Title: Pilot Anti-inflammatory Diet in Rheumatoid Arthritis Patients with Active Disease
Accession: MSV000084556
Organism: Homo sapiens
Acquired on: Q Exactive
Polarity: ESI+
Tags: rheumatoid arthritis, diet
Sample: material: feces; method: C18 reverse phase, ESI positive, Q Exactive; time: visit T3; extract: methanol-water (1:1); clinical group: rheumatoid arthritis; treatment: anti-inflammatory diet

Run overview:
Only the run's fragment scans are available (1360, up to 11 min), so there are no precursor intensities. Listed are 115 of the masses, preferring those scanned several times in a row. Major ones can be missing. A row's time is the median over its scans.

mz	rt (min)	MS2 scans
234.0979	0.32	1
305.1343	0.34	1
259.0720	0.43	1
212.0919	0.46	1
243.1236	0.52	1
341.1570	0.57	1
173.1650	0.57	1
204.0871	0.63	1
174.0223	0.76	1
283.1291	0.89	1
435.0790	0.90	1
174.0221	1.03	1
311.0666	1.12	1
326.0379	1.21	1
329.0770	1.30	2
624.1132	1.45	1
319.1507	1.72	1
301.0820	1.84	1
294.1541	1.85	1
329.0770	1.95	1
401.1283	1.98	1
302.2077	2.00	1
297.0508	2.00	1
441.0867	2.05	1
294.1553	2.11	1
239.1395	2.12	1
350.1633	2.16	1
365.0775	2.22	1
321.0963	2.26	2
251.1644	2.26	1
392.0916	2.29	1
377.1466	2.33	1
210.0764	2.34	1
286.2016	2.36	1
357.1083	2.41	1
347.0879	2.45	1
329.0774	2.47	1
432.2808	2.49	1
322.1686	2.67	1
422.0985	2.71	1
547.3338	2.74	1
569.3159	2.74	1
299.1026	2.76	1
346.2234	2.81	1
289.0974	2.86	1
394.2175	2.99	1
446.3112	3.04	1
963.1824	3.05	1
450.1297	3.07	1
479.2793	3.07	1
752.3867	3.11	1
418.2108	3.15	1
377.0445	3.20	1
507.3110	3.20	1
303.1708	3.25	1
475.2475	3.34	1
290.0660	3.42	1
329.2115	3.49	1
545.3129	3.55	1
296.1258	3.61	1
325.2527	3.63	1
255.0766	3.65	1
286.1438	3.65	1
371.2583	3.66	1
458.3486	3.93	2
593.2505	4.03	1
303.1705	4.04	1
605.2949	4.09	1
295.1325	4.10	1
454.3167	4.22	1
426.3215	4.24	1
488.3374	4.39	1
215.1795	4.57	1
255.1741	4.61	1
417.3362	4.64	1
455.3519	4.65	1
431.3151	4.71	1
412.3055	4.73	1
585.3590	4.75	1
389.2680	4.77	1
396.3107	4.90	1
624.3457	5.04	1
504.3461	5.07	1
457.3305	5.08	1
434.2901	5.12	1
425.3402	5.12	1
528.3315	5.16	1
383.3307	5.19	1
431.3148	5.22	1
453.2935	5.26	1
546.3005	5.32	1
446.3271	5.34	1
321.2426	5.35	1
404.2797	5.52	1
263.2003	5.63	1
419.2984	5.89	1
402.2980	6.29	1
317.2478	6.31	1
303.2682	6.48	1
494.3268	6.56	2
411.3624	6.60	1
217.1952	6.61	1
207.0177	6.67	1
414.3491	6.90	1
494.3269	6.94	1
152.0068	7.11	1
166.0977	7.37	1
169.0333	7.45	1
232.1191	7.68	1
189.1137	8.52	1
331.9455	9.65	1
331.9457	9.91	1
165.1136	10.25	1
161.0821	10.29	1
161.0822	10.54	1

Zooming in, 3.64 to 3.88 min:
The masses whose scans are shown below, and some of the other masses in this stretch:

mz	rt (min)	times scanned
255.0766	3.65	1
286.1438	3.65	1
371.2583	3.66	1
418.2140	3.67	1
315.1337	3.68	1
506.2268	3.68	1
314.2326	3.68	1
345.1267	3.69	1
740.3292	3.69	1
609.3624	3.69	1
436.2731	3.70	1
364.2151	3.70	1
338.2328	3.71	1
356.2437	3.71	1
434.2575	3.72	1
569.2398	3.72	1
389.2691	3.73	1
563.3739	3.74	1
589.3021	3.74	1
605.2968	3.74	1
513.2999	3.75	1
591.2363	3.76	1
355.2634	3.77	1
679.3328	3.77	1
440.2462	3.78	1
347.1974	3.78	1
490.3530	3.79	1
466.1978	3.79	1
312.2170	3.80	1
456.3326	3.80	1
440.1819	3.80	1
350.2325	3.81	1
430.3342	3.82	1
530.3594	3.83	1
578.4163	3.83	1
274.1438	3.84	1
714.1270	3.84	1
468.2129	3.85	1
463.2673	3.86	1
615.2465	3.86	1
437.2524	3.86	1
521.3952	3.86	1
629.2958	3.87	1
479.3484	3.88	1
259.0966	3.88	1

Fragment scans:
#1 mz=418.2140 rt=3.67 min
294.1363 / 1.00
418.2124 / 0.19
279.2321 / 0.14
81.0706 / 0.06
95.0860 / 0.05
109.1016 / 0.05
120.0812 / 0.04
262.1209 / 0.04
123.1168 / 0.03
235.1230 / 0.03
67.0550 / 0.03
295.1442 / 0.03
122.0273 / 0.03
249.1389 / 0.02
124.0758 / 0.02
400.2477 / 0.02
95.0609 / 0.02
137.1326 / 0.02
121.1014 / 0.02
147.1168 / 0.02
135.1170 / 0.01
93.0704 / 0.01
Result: Low-mass fragments fit 109.1016 C8H13+, 95.0860 C7H11+, 81.0706 C6H9+. Tentative formulas, best first: C22H29FN3O4+ 0.16.

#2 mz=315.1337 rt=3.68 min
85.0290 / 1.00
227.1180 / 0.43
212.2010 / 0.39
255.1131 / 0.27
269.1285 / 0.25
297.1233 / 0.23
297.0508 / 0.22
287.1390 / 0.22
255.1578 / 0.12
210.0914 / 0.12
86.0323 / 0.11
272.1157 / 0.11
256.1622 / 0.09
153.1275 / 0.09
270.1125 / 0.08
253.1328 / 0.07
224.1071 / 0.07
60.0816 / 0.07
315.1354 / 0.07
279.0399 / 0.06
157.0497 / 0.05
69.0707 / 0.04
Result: Likely formula C17H18N2O4 ([M+H]+, ion C17H19N2O4+).
Ranked candidates for C17H18N2O4 [M+H]+:
- C=CC1=C(C)C(=O)NC1=Cc1[nH]c(C=O)c(CCC(=O)O)c1C, p=0.08
- C=CC1=C(C)C(=Cc2[nH]c(C=O)c(CCC(=O)O)c2C)NC1=O, p=0.04
- none of these, p=0.88
Peaks:
- 60.0816: C3H10N+
- 69.0707: C5H9+
- 85.0290: C4H5O2+
- 157.0497: C7H9O4+
- 210.0914: C14H12NO+
- 224.1071: C15H14NO+ (loss of C2H5NO3)
- 227.1180: C14H15N2O+ (loss of C3H4O3)
- 255.1131: C15H15N2O2+ (loss of C2H4O2)
- 269.1285: C16H17N2O2+ (loss of CH2O2)
- 270.1125: C16H16NO3+ (loss of CH3NO)
- 272.1157: C15H16N2O3+•
- 287.1390: C16H19N2O3+ (loss of CO)
- 297.1233: C17H17N2O3+ (loss of H2O)
- 315.1354: C17H19N2O4+ precursor

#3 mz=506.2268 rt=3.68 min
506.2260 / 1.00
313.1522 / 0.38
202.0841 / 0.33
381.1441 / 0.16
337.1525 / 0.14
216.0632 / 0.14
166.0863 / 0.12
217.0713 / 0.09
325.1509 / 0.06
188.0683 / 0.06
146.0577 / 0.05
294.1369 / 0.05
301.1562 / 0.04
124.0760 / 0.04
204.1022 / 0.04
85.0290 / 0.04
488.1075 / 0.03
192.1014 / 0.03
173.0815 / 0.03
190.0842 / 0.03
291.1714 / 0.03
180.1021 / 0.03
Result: Likely formula C26H33N3O6 ([M+Na]+, ion C26H33N3NaO6+).
Peaks:
- 85.0290: C4H5O2+
- 124.0760: C7H10NO+
- 146.0577: C7H9NNaO+
- 166.0863: C9H12NO2+
- 173.0815: C8H13O4+
- 180.1021: C10H14NO2+
- 188.0683: C9H11NNaO2+
- 190.0842: C9H13NNaO2+
- 192.1014: C11H14NO2+
- 202.0841: C10H13NNaO2+
- 204.1022: C12H14NO2+
- 216.0632: C10H11NNaO3+
- 217.0713: C9H13O6+
- 294.1369: C18H18N2O2+•
- 313.1522: C16H22N2NaO3+
- 337.1525: C18H22N2NaO3+
- 506.2260: C26H33N3NaO6+ precursor

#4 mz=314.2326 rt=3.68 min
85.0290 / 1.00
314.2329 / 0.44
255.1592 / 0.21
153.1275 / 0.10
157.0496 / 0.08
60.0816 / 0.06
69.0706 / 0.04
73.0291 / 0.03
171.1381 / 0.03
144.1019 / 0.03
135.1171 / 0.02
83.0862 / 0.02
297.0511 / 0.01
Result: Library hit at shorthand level: CAR 10:1 | C17H32NO4 | [M]+.
Peaks:
- 60.0816: C3H10N+
- 85.0290: C4H5O2+
- 135.1171: C10H15+
- 153.1275: C10H17O+
- 255.1592: C14H23O4+ (loss of C3H9N)
- 314.2329: C17H32NO4+ precursor

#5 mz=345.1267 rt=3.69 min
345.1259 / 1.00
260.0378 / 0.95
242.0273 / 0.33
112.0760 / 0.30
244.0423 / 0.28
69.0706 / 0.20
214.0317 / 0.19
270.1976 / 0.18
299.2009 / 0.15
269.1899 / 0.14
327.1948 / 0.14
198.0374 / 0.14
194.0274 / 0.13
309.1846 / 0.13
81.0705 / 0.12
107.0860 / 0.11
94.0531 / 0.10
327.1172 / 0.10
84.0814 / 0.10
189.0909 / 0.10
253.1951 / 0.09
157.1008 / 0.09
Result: Likely formula C18H20N2O3S ([M+H]+, ion C18H21N2O3S+).
Peaks:
- 69.0706: C5H9+
- 81.0705: C6H9+
- 84.0814: C5H10N+
- 94.0531: C5H6N2+•
- 107.0860: C8H11+
- 112.0760: C6H10NO+
- 157.1008: C12H13+
- 189.0909: C12H13O2+
- 194.0274: C9H8NO2S+
- 198.0374: C12H8NS+
- 214.0317: C12H8NOS+
- 242.0273: C13H8NO2S+
- 244.0423: C13H10NO2S+
- 260.0378: C13H10NO3S+ (loss of C5H11N)
- 327.1172: C18H19N2O2S+ (loss of H2O)
- 345.1259: C18H21N2O3S+ precursor

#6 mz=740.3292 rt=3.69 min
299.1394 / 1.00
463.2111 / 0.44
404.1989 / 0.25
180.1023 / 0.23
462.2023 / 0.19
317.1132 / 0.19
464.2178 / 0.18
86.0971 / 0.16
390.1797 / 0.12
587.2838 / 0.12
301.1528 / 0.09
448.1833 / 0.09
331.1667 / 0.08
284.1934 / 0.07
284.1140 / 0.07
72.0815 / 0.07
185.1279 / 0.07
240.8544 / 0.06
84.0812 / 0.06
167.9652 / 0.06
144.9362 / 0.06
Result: Low-mass fragments fit 86.0971 C5H12N+, 84.0812 C5H10N+, 72.0815 C4H10N+. Possible markers: 86.0971 (leucine or isoleucine immonium).

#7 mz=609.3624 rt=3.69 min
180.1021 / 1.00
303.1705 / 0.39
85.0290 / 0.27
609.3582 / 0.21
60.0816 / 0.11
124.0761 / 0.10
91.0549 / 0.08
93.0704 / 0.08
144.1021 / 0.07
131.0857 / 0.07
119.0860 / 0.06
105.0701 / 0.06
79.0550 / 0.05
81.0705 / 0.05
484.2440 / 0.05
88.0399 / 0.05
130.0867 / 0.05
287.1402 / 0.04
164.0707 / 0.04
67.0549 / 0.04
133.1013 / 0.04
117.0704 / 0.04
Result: Best ion formula, uncertain: C34H49N4O6+. A better scan would help confirm this.
Ranked candidates for C34H48N4O6 [M+H]+:
- CCC1C(=O)NC(C(C)C2=NC(=Cc3[nH]c(CC4NC(=O)C(C)C4CC)c(C)c3CCC(=O)O)C(CCC(=O)O)=C2C)C1C, p=0.10
- none of these, p=0.90
Peaks:
- 60.0816: C3H10N+
- 79.0550: C6H7+
- 81.0705: C6H9+
- 85.0290: C4H5O2+
- 88.0399: C3H6NO2+
- 91.0549: C7H7+
- 93.0704: C7H9+
- 105.0701: C8H9+
- 119.0860: C9H11+
- 124.0761: C7H10NO+
- 130.0867: C6H12NO2+
- 131.0857: C10H11+
- 144.1021: C7H14NO2+
- 180.1021: C10H14NO2+
- 287.1402: C16H19N2O3+
- 303.1705: C17H23N2O3+
- 484.2440: C26H34N3O6+

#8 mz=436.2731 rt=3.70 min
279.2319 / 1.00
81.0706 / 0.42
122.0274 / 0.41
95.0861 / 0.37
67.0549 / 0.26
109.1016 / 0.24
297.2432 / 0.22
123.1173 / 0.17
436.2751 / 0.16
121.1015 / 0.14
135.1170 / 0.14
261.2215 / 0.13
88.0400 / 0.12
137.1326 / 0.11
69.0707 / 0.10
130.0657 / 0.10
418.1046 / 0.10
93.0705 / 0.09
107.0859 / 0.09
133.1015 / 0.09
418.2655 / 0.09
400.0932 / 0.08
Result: Likely formula C21H41NO6S ([M+H]+, ion C21H42NO6S+).
Peaks:
- 67.0549: C5H7+
- 69.0707: C5H9+
- 81.0706: C6H9+
- 88.0400: C3H6NO2+
- 93.0705: C7H9+
- 95.0861: C7H11+
- 107.0859: C8H11+
- 109.1016: C8H13+
- 121.1015: C9H13+
- 122.0274: C3H8NO2S+
- 123.1173: C9H15+
- 130.0657: C9H8N+
- 133.1015: C10H13+
- 135.1170: C10H15+
- 137.1326: C10H17+
- 261.2215: C18H29O+
- 279.2319: C18H31O2+
- 297.2432: C18H33O3+
- 436.2751: C21H42NO6S+ precursor

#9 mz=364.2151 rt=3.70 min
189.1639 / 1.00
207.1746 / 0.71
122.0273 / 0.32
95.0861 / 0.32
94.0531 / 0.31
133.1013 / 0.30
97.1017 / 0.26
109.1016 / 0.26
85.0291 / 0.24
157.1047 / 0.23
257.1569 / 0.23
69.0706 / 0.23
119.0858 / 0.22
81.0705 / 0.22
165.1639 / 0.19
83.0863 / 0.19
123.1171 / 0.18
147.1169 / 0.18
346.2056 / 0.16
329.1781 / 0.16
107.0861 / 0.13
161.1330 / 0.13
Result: Likely formula C17H33NO5S ([M+H]+, ion C17H34NO5S+).
Peaks:
- 69.0706: C5H9+
- 81.0705: C6H9+
- 83.0863: C6H11+
- 85.0291: C4H5O2+
- 95.0861: C7H11+
- 97.1017: C7H13+
- 107.0861: C8H11+
- 109.1016: C8H13+
- 119.0858: C9H11+
- 122.0273: C3H8NO2S+
- 123.1171: C9H15+
- 133.1013: C10H13+
- 147.1169: C11H15+
- 157.1047: C9H17S+
- 161.1330: C12H17+
- 165.1639: C12H21+
- 189.1639: C14H21+
- 207.1746: C14H23O+
- 257.1569: C14H25O2S+
- 329.1781: C17H29O4S+ (loss of H2O + NH3)
- 346.2056: C17H32NO4S+ (loss of H2O)

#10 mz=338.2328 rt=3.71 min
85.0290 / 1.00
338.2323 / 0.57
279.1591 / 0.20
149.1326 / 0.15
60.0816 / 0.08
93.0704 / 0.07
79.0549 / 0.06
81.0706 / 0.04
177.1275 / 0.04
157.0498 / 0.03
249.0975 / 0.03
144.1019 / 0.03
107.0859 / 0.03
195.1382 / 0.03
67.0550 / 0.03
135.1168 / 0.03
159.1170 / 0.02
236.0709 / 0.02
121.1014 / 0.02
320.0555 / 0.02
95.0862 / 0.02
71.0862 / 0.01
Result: Lipid: CAR 12:3 (C19H31NO4, [M+H]+).
Peaks:
- 60.0816: C3H10N+
- 79.0549: C6H7+
- 85.0290: C4H5O2+
- 93.0704: C7H9+
- 149.1326: C11H17+
- 279.1591: C16H23O4+ (loss of C3H9N)
- 338.2323: C19H32NO4+ precursor

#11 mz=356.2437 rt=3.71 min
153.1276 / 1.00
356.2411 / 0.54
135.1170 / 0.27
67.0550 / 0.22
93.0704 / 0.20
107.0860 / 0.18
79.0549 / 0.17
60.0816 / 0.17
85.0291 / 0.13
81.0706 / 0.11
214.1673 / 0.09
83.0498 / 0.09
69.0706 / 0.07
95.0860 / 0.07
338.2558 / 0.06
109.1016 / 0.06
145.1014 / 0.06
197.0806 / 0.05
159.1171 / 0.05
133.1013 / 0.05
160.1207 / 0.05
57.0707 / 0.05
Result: Tentative formulas, best first: C19H34NO5+ 0.79. Under C19H34NO5+: assigned ions: 197.0806 C10H13O4+, 159.1171 C12H15+, 153.1276 C10H17O+, 145.1014 C11H13+, 135.1170 C10H15+, 133.1013 C10H13+, 109.1016 C8H13+, 107.0860 C8H11+, 95.0860 C7H11+, 93.0704 C7H9+, 85.0291 C4H5O2+, 83.0498 C5H7O+, 81.0706 C6H9+, 79.0549 C6H7+, 69.0706 C5H9+, 67.0550 C5H7+, 60.0816 C3H10N+, 57.0707 C4H9+.

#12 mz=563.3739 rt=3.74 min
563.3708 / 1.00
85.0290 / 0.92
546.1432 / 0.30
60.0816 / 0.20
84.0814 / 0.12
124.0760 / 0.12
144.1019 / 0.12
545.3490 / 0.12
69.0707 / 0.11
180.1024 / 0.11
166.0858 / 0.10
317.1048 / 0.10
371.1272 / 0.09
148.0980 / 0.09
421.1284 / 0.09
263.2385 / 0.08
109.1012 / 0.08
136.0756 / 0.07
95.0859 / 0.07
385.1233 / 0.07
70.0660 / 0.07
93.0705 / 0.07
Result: Low-mass fragments fit 144.1019 C7H14NO2+, 124.0760 C7H10NO+, 109.1012 C8H13+, 95.0859 C7H11+, 93.0705 C7H9+, 85.0290 C4H5O2+, 84.0814 C5H10N+, 69.0707 C5H9+. Possible markers: 85.0290 (the acylcarnitine marker).

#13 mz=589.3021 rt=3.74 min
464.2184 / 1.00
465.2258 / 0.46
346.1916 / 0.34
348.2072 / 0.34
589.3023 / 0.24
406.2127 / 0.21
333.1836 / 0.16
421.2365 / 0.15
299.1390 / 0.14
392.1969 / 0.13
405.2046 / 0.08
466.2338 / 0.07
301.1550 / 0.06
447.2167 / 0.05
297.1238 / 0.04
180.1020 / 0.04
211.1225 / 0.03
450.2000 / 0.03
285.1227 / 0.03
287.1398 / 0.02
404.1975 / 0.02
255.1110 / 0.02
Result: Likely formula C33H40N4O6 ([M+H]+, ion C33H41N4O6+).
Ranked candidates for C33H40N4O6 [M+H]+:
- CC=C1C(=CC2=NC(=Cc3[nH]c(CC4NC(=O)C(CC)=C4C)c(C)c3CCC(=O)O)C(CCC(=O)O)=C2C)NC(=O)C1C (in silico), p=0.10
- none of these, p=0.90
Peaks:
- 297.1238: C17H17N2O3+
- 299.1390: C17H19N2O3+
- 301.1550: C17H21N2O3+
- 333.1836: C21H23N3O+•
- 346.1916: C22H24N3O+
- 348.2072: C22H26N3O+
- 392.1969: C23H26N3O3+
- 405.2046: C21H29N2O6+
- 406.2127: C24H28N3O3+
- 421.2365: C25H31N3O3+•
- 447.2167: C28H31O5+
- 464.2184: C26H30N3O5+
- 465.2258: C26H31N3O5+•
- 466.2338: C26H32N3O5+
- 589.3023: C33H41N4O6+ precursor

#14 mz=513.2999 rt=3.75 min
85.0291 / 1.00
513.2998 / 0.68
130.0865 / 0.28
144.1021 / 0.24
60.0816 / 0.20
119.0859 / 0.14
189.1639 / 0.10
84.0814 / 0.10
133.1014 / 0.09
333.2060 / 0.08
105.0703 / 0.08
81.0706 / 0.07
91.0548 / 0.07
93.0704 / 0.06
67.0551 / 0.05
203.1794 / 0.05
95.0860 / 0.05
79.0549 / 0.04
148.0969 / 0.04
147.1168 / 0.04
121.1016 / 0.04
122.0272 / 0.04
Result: Low-mass fragments fit 144.1021 C7H14NO2+, 133.1014 C10H13+, 130.0865 C6H12NO2+, 119.0859 C9H11+, 105.0703 C8H9+, 93.0704 C7H9+, 91.0548 C7H7+, 85.0291 C4H5O2+, 84.0814 C5H10N+, 81.0706 C6H9+. Possible markers: 85.0291 (the acylcarnitine marker). Tentative formulas, best first: C26H45N2O6S+ 0.27.

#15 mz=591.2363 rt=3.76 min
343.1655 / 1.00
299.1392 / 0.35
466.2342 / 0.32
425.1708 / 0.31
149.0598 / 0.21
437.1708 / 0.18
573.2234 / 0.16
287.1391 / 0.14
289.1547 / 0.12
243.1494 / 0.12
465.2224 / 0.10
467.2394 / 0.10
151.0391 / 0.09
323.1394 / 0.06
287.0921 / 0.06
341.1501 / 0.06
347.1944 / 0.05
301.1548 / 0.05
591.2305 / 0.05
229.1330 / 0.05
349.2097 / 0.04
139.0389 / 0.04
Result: Tentative formulas, best first: C29H39N2O9S+ 0.28.

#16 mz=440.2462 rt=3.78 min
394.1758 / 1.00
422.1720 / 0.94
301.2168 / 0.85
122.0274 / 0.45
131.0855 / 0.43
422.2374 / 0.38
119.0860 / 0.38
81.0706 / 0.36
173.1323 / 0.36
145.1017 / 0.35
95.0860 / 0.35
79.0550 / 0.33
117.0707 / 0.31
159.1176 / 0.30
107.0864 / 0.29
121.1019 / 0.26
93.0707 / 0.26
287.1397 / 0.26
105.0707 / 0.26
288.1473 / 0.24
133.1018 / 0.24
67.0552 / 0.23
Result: Best ion formula, uncertain: C23H38NO5S+.
Ranked candidates for C23H37NO5S [M+H]+:
- LTE4, CCCCCC=CCC=CC=CC=CC(SCC(N)C(=O)O)C(O)CCCC(=O)O, p=0.07
- 14,15-LTE4 (LMFA03020033), CCCCCC(O)C(C=CC=CC=CCC=CCCCC(=O)O)SCC(N)C(=O)O, p=0.03
- none of these, p=0.90
Peaks:
- 67.0552: C5H7+
- 79.0550: C6H7+
- 81.0706: C6H9+
- 93.0707: C7H9+
- 95.0860: C7H11+
- 105.0707: C8H9+
- 107.0864: C8H11+
- 117.0707: C9H9+
- 119.0860: C9H11+
- 121.1019: C9H13+
- 122.0274: C3H8NO2S+
- 131.0855: C10H11+
- 133.1018: C10H13+
- 145.1017: C11H13+
- 159.1176: C12H15+
- 173.1323: C13H17+
- 301.2168: C20H29O2+
- 422.2374: C23H36NO4S+ (loss of H2O)

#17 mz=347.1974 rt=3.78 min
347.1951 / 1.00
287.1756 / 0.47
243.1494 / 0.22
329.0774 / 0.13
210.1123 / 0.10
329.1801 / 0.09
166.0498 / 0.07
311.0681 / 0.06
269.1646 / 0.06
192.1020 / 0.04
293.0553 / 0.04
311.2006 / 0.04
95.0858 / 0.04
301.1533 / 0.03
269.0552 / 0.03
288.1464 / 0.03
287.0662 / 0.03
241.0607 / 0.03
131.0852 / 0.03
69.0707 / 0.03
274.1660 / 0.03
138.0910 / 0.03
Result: Low-mass fragments fit 131.0852 C10H11+, 95.0858 C7H11+, 69.0707 C5H9+. Tentative formulas, best first: C19H27N2O4+ 0.14.

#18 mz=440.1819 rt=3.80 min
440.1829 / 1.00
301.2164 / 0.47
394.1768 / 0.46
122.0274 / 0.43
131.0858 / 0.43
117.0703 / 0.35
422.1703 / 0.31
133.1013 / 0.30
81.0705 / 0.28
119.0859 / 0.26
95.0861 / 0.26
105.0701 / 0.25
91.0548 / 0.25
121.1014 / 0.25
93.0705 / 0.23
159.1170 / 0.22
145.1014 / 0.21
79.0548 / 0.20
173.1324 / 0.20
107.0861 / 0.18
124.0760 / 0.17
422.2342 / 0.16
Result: Losses from the precursor: CH2O2 to 394.1768. Low-mass fragments fit 173.1324 C13H17+, 159.1170 C12H15+, 145.1014 C11H13+, 133.1013 C10H13+, 131.0858 C10H11+, 124.0760 C7H10NO+, 121.1014 C9H13+, 119.0859 C9H11+, 117.0703 C9H9+, 107.0861 C8H11+, 105.0701 C8H9+, 95.0861 C7H11+, 93.0705 C7H9+, 91.0548 C7H7+, 81.0705 C6H9+, 79.0548 C6H7+. Possible markers: 91.0548 (benzyl or tropylium).

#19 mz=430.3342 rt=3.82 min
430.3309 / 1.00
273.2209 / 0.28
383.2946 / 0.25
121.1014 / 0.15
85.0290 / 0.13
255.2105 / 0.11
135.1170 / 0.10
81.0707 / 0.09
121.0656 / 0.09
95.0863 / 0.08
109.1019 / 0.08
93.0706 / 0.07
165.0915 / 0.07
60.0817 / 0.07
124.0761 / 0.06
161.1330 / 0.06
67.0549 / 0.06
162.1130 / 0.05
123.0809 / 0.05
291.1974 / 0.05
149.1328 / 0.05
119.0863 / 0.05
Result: Low-mass fragments fit 162.1130 C7H16NO3+, 161.1330 C12H17+, 149.1328 C11H17+, 135.1170 C10H15+, 124.0761 C7H10NO+, 123.0809 C8H11O+, 121.1014 C9H13+, 121.0656 C8H9O+, 119.0863 C9H11+, 109.1019 C8H13+, 95.0863 C7H11+, 93.0706 C7H9+, 85.0290 C4H5O2+, 81.0707 C6H9+, 67.0549 C5H7+. Possible markers: 85.0290 (the acylcarnitine marker).

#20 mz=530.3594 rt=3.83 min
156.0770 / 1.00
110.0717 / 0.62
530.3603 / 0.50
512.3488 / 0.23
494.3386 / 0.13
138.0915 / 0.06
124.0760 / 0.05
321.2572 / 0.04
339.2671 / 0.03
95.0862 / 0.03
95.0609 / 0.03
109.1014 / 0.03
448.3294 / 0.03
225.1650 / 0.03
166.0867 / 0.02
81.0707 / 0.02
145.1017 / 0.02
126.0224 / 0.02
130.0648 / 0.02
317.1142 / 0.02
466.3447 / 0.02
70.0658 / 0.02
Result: [M+H]+ of C30H47N3O5; probably His-CDCA, CC(CCC(=O)NC(Cc1cnc[nH]1)C(=O)O)C1CCC2C3C(O)CC4CC(O)CCC4(C)C3CCC12C or a near isomer. Likely class: Steroids and steroid derivatives.
Peaks:
- 110.0717: C5H8N3+
- 124.0760: C7H10NO+
- 138.0915: C8H12NO+
- 156.0770: C6H10N3O2+
- 494.3386: C30H44N3O3+ (loss of 2 H2O)
- 512.3488: C30H46N3O4+ (loss of H2O)
- 530.3603: C30H48N3O5+ precursor

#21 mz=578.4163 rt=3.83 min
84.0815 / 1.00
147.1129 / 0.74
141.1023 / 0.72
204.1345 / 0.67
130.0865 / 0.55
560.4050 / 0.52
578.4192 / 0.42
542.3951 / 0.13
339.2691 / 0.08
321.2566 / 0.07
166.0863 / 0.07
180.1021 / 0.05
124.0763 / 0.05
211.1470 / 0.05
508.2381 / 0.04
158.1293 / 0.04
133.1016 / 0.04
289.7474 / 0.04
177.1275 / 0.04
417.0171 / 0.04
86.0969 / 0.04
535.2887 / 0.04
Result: Likely formula C32H55N3O6 ([M+H]+, ion C32H56N3O6+). Likely class: Steroids and steroid derivatives.
Ranked candidates for C32H55N3O6 [M+H]+:
- CC(CCC(=O)NCC(=O)O)C1CCC2C3C(O)CC4CC(NC(CCCCN)C(=O)O)CCC4(C)C3CCC12C, p=0.10
- CC(CCC(=O)NCC(=O)O)C1CCC2C3C(O)CC4CC(NCCCCC(N)C(=O)O)CCC4(C)C3CCC12C, p=0.06
- CC(CCC(=O)NCC(=O)NC(CCCCN)C(=O)O)C1CCC2C3CC(O)C4CC(O)CCC4(C)C3CCC12C (in silico), p=0.03
- none of these, p=0.81
Peaks:
- 84.0815: C5H10N+
- 86.0969: C5H12N+
- 124.0763: C7H10NO+
- 130.0865: C6H12NO2+
- 133.1016: C10H13+
- 141.1023: C7H13N2O+
- 147.1129: C6H15N2O2+
- 158.1293: C7H16N3O+
- 166.0863: C9H12NO2+
- 177.1275: C12H17O+
- 180.1021: C10H14NO2+
- 204.1345: C8H18N3O3+
- 339.2691: C24H35O+
- 542.3951: C32H52N3O4+ (loss of 2 H2O)
- 560.4050: C32H54N3O5+ (loss of H2O)
- 578.4192: C32H56N3O6+ precursor

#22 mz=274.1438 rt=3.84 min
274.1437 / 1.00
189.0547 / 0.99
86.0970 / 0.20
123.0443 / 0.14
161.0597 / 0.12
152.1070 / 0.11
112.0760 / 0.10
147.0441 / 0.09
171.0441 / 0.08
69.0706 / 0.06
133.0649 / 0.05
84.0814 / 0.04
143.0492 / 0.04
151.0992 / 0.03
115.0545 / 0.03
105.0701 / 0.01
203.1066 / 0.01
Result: [M+H]+ of C16H19NO3; best candidate, uncertain: O=C(C=CC=Cc1ccc(O)c(O)c1)N1CCCCC1.
Ranked candidates for C16H19NO3 [M+H]+:
- O=C(C=CC=Cc1ccc(O)c(O)c1)N1CCCCC1, p=0.66
- none of these, p=0.34
Peaks:
- 69.0706: C5H9+
- 84.0814: C5H10N+
- 86.0970: C5H12N+
- 112.0760: C6H10NO+
- 123.0443: C7H7O2+
- 133.0649: C9H9O+
- 143.0492: C10H7O+
- 147.0441: C9H7O2+
- 152.1070: C9H14NO+
- 161.0597: C10H9O2+
- 171.0441: C11H7O2+
- 189.0547: C11H9O3+ (loss of C5H11N)
- 274.1437: C16H20NO3+ precursor

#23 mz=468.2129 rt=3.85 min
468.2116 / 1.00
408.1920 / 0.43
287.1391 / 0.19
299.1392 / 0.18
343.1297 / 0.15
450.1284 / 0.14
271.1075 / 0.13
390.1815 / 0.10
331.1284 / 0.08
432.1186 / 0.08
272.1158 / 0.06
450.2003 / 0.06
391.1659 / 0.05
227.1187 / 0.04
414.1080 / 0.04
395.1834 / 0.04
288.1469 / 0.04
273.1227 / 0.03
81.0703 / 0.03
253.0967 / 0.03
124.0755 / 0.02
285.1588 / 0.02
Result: Likely formula C25H29N3O6 ([M+H]+, ion C25H30N3O6+).
Ranked candidates for C25H29N3O6 [M+H]+:
- CCC1=C(C)C(=Cc2[nH]c(C=C3NC(=O)C(C)=C3CCC(=O)O)c(CCC(=O)O)c2C)NC1=O (in silico), p=0.10
- CCC1=C(C)C(=O)NC1=Cc1[nH]c(C=C2NC(=O)C(C)=C2CCC(=O)O)c(CCC(=O)O)c1C (in silico), p=0.03
- none of these, p=0.87
Peaks:
- 81.0703: C6H9+
- 124.0755: C7H10NO+
- 227.1187: C14H15N2O+
- 253.0967: C15H13N2O2+
- 271.1075: C15H15N2O3+
- 272.1158: C15H16N2O3+•
- 287.1391: C16H19N2O3+
- 299.1392: C17H19N2O3+
- 331.1284: C17H19N2O5+
- 343.1297: C18H19N2O5+
- 390.1815: C23H24N3O3+ (loss of C2H6O3)
- 391.1659: C23H23N2O4+ (loss of C2H7NO2)
- 408.1920: C23H26N3O4+ (loss of C2H4O2)
- 468.2116: C25H30N3O6+ precursor

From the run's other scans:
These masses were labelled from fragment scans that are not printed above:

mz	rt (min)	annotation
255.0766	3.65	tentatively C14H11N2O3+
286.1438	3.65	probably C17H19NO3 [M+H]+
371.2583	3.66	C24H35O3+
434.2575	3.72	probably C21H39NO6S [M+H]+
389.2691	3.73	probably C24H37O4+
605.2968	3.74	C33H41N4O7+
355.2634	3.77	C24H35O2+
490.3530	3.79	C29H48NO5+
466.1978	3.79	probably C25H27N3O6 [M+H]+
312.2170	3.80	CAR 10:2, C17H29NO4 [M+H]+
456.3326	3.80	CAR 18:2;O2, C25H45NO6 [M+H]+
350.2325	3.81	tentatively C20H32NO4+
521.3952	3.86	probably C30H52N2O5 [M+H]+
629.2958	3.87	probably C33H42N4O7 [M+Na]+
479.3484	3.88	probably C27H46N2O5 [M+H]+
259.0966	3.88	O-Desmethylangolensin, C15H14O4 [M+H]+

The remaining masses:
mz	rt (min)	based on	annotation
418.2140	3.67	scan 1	unknown
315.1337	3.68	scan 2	probably C17H18N2O4 [M+H]+
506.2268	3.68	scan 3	probably C26H33N3O6 [M+Na]+
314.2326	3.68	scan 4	putatively CAR 10:1, C17H32NO4 [M]+
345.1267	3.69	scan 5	probably C18H20N2O3S [M+H]+
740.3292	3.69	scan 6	unknown
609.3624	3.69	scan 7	tentatively C34H49N4O6+
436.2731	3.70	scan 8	probably C21H41NO6S [M+H]+
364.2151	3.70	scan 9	probably C17H33NO5S [M+H]+
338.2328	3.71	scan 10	CAR 12:3, C19H31NO4 [M+H]+
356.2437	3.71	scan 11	unknown
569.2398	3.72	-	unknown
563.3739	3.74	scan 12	unknown
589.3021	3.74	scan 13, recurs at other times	probably C33H40N4O6 [M+H]+ (perhaps background, or a peak's tail)
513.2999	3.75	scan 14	unknown
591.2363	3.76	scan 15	unknown
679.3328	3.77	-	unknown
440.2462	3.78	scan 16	tentatively C23H38NO5S+
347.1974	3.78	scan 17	unknown
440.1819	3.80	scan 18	unknown
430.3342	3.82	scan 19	unknown
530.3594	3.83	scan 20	likely His-CDCA or an isomer, C30H47N3O5 [M+H]+
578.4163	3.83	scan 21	probably C32H55N3O6 [M+H]+
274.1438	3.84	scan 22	tentatively O=C(C=CC=Cc1ccc(O)c(O)c1)N1CCCCC1, C16H19NO3 [M+H]+
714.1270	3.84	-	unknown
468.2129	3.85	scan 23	probably C25H29N3O6 [M+H]+
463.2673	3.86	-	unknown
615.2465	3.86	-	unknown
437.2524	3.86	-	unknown